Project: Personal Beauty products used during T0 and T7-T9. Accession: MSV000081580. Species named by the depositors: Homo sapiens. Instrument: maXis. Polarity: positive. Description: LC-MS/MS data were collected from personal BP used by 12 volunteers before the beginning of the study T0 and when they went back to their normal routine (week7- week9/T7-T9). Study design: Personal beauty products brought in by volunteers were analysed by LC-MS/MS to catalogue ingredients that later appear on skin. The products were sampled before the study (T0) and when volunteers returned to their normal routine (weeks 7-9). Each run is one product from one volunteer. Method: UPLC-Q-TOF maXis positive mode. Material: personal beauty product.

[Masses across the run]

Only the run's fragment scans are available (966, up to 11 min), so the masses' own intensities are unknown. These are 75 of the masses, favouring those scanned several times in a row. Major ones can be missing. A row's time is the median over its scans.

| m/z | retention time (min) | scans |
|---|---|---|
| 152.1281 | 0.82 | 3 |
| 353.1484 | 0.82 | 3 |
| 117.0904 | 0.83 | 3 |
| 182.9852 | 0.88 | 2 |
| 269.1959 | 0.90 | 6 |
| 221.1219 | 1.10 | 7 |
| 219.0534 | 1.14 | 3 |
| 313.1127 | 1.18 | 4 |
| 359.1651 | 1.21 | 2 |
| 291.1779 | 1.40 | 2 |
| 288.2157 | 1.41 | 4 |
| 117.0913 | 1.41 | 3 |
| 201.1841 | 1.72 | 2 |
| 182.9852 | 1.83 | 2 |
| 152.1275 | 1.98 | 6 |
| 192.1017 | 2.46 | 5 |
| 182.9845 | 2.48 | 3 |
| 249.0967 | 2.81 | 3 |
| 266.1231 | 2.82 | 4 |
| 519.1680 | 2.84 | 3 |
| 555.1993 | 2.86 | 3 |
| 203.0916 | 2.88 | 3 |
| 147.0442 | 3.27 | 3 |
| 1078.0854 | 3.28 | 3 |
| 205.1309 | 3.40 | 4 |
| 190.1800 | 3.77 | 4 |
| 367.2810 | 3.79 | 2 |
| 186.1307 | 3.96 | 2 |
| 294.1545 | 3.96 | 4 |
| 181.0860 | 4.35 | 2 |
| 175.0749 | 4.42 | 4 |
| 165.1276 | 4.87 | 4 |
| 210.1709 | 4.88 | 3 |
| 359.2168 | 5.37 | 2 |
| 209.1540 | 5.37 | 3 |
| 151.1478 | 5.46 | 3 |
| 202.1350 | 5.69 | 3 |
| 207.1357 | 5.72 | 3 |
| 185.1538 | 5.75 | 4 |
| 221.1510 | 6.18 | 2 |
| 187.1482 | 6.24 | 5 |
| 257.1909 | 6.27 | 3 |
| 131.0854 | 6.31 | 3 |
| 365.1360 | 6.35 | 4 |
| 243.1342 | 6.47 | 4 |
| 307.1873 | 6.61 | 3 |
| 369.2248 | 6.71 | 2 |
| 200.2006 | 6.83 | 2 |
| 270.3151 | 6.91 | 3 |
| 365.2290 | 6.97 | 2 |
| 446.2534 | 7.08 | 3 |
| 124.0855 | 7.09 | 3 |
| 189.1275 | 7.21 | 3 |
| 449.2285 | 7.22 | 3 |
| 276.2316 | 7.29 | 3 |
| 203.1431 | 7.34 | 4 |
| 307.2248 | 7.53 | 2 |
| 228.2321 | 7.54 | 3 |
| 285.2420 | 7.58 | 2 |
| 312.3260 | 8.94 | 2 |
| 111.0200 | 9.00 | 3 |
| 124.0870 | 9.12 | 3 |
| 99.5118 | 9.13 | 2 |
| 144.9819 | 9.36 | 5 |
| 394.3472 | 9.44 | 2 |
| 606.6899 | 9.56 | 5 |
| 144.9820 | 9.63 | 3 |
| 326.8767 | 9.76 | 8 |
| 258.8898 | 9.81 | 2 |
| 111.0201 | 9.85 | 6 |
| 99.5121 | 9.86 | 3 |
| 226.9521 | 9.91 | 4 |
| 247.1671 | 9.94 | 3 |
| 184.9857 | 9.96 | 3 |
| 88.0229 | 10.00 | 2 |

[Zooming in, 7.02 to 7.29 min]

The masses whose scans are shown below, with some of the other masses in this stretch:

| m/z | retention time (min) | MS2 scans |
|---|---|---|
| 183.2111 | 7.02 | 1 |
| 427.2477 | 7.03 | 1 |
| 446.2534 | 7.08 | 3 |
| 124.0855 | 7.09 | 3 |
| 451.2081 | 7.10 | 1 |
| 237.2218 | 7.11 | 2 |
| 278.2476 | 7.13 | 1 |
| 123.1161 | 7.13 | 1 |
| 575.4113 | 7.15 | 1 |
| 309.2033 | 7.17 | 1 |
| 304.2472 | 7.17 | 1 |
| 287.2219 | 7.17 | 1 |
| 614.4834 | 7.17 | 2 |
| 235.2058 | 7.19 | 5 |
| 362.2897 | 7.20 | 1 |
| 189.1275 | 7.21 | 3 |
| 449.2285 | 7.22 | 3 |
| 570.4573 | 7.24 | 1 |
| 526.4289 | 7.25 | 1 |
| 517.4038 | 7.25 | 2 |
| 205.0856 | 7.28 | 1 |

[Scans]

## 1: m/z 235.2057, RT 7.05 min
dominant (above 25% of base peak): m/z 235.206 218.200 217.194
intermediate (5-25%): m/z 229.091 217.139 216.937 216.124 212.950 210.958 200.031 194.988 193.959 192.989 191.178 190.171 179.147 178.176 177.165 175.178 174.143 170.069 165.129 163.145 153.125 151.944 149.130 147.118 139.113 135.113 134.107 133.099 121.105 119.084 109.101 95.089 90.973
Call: Tentative composition C16H27O+.

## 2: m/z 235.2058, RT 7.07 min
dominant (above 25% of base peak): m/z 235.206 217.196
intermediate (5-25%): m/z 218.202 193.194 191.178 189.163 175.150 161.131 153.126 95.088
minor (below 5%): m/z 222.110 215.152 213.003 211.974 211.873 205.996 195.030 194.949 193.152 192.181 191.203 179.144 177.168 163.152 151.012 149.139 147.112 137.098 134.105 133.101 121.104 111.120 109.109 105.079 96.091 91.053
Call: Ion formula C16H27O+; adduct and structure open.
Assigned peaks: 133.101 = C10H13+; 161.131 = C12H17+; 179.144 = C12H19O+; 189.163 = C14H21+; 191.178 = C14H23+; 193.194 = C14H25+; 217.196 = C16H25+; 235.206 = C16H27O+ precursor

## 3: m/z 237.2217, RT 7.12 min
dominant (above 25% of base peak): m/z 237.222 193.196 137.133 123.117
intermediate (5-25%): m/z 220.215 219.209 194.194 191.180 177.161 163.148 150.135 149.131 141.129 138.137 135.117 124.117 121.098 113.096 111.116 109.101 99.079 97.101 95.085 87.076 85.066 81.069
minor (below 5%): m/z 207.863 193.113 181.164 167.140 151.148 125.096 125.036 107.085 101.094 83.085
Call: Ion formula C16H29O+; adduct and structure open.
Assigned peaks: 81.069 = C6H9+; 83.085 = C6H11+; 85.066 = C5H9O+; 95.085 = C7H11+; 97.101 = C7H13+; 99.079 = C6H11O+; 107.085 = C8H11+; 109.101 = C8H13+; 111.116 = C8H15+; 113.096 = C7H13O+; 123.117 = C9H15+; 125.096 = C8H13O+; 135.117 = C10H15+; 137.133 = C10H17+; 149.131 = C11H17+; 151.148 = C11H19+; 163.148 = C12H19+; 191.180 = C14H23+; 193.196 = C14H25+; 219.209 = C16H27+; 237.222 = C16H29O+ precursor

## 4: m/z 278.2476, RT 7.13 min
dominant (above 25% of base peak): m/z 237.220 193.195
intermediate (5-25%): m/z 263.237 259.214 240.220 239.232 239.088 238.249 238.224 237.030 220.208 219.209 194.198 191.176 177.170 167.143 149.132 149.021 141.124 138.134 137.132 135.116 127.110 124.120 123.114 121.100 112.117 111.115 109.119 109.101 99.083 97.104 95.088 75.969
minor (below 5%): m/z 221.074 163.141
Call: Tentative composition C18H32NO+.
Assigned peaks: 109.101 = C8H13+; 111.115 = C8H15+; 135.116 = C10H15+; 137.132 = C10H17+; 149.132 = C11H17+; 167.143 = C11H19O+; 193.195 = C14H25+; 219.209 = C16H27+; 237.220 = C16H29O+

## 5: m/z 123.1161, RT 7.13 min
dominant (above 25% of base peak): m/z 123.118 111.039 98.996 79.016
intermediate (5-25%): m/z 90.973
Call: Tentative composition C9H15+. May be an in-source fragment. Much of the strong signal is not assigned to this ion.

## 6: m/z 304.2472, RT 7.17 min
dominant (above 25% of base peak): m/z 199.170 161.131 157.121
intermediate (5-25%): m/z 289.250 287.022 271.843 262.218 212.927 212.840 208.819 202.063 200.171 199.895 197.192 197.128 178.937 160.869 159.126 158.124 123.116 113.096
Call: Formula candidates: C16H34NO4+, score 0.26.

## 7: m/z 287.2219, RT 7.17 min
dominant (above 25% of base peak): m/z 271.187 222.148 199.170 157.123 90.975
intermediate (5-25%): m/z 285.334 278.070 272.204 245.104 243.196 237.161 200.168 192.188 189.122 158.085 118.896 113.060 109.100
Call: Tentative composition C16H31O4+.
Assigned peaks: 109.100 = C8H13+; 113.060 = C6H9O2+; 157.123 = C9H17O2+; 199.170 = C12H23O2+; 243.196 = C14H27O3+

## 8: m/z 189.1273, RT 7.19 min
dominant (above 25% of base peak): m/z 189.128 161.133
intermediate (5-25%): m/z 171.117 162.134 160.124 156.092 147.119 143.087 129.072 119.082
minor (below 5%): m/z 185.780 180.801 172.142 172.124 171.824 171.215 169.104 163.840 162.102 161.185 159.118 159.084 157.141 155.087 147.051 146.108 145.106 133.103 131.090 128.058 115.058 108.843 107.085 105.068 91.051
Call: Ion formula C13H17O+; adduct and structure open. This scan alone may not settle the call.
Assigned peaks: 107.085 = C8H11+; 143.087 = C11H11+; 159.118 = C12H15+; 161.133 = C12H17+; 171.117 = C13H15+; 189.128 = C13H17O+ precursor

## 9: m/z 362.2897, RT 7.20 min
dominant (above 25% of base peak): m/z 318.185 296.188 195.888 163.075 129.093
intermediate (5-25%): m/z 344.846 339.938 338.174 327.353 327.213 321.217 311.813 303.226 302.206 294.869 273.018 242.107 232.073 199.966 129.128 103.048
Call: Ion formula C19H40NO5+; adduct and structure open. This scan alone may not settle the call. Much of the strong signal is not assigned to this ion.

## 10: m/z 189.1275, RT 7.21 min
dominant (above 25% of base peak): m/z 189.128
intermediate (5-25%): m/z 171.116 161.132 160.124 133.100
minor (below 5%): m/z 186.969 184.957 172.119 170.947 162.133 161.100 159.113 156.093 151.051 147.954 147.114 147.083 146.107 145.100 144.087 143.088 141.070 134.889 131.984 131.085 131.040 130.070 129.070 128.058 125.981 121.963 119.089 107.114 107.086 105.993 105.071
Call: Ion formula C13H17O+; adduct and structure open.
Assigned peaks: 105.071 = C8H9+; 107.086 = C8H11+; 129.070 = C10H9+; 131.085 = C10H11+; 133.100 = C10H13+; 141.070 = C11H9+; 145.100 = C11H13+; 161.132 = C12H17+; 171.116 = C13H15+; 189.128 = C13H17O+ precursor

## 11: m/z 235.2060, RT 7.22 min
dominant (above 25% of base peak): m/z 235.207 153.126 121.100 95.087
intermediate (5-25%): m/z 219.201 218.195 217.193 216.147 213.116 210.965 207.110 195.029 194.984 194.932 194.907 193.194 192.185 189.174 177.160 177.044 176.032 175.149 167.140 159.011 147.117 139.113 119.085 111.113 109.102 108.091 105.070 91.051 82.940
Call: Tentative composition C16H27O+. Much of the strong signal is not assigned to this ion.

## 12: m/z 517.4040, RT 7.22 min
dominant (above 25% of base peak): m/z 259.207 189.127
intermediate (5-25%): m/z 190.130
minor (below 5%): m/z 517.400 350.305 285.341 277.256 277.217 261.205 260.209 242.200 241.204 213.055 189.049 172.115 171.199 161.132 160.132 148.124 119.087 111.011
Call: Formula candidates: C28H57N2O4S+, score 0.17.

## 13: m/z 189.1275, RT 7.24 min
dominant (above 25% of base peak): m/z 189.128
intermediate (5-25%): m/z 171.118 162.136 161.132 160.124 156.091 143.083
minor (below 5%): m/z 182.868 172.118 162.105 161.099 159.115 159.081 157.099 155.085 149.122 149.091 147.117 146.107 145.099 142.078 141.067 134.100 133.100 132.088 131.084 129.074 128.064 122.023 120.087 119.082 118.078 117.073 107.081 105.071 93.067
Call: Ion formula C13H17O+; adduct and structure open. This scan alone may not settle the call.
Assigned peaks: 105.071 = C8H9+; 131.084 = C10H11+; 133.100 = C10H13+; 147.117 = C11H15+; 155.085 = C12H11+; 159.081 = C11H11O+; 159.115 = C12H15+; 161.132 = C12H17+; 171.118 = C13H15+; 189.128 = C13H17O+ precursor

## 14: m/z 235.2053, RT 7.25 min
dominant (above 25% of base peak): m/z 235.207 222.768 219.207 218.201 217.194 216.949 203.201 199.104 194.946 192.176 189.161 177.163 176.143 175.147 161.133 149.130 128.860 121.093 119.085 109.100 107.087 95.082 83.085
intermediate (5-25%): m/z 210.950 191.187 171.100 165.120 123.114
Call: Tentative composition C16H27O+. Much of the strong signal is not assigned to this ion.

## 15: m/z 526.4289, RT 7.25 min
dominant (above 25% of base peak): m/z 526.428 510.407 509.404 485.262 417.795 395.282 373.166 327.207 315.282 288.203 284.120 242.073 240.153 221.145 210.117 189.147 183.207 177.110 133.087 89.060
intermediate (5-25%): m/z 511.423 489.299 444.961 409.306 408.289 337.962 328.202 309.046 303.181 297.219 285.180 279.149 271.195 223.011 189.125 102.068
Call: Tentative composition C27H60NO8+. This scan alone may not settle the call.

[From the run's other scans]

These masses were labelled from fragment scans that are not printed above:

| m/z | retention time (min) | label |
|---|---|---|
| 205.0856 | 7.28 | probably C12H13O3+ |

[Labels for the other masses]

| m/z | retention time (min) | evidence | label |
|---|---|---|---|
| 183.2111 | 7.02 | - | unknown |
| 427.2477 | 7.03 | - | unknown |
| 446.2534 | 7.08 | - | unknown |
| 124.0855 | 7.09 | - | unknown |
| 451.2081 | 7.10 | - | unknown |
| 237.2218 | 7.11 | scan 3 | C16H29O+ |
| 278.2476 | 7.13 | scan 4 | tentatively C18H32NO+ |
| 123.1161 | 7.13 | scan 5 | tentatively C9H15+ (the spectrum may be mixed) |
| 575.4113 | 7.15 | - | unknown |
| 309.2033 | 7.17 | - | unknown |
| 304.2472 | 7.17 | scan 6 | unknown |
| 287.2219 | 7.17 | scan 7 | tentatively C16H31O4+ |
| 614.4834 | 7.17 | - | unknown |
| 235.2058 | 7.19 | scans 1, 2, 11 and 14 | tentatively C16H27O+ |
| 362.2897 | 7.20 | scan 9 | probably C19H40NO5+ (the spectrum may be mixed) |
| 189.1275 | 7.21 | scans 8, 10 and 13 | probably C13H17O+ |
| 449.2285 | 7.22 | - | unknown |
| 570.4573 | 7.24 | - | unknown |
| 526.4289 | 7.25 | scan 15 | tentatively C27H60NO8+ |
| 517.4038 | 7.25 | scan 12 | unknown |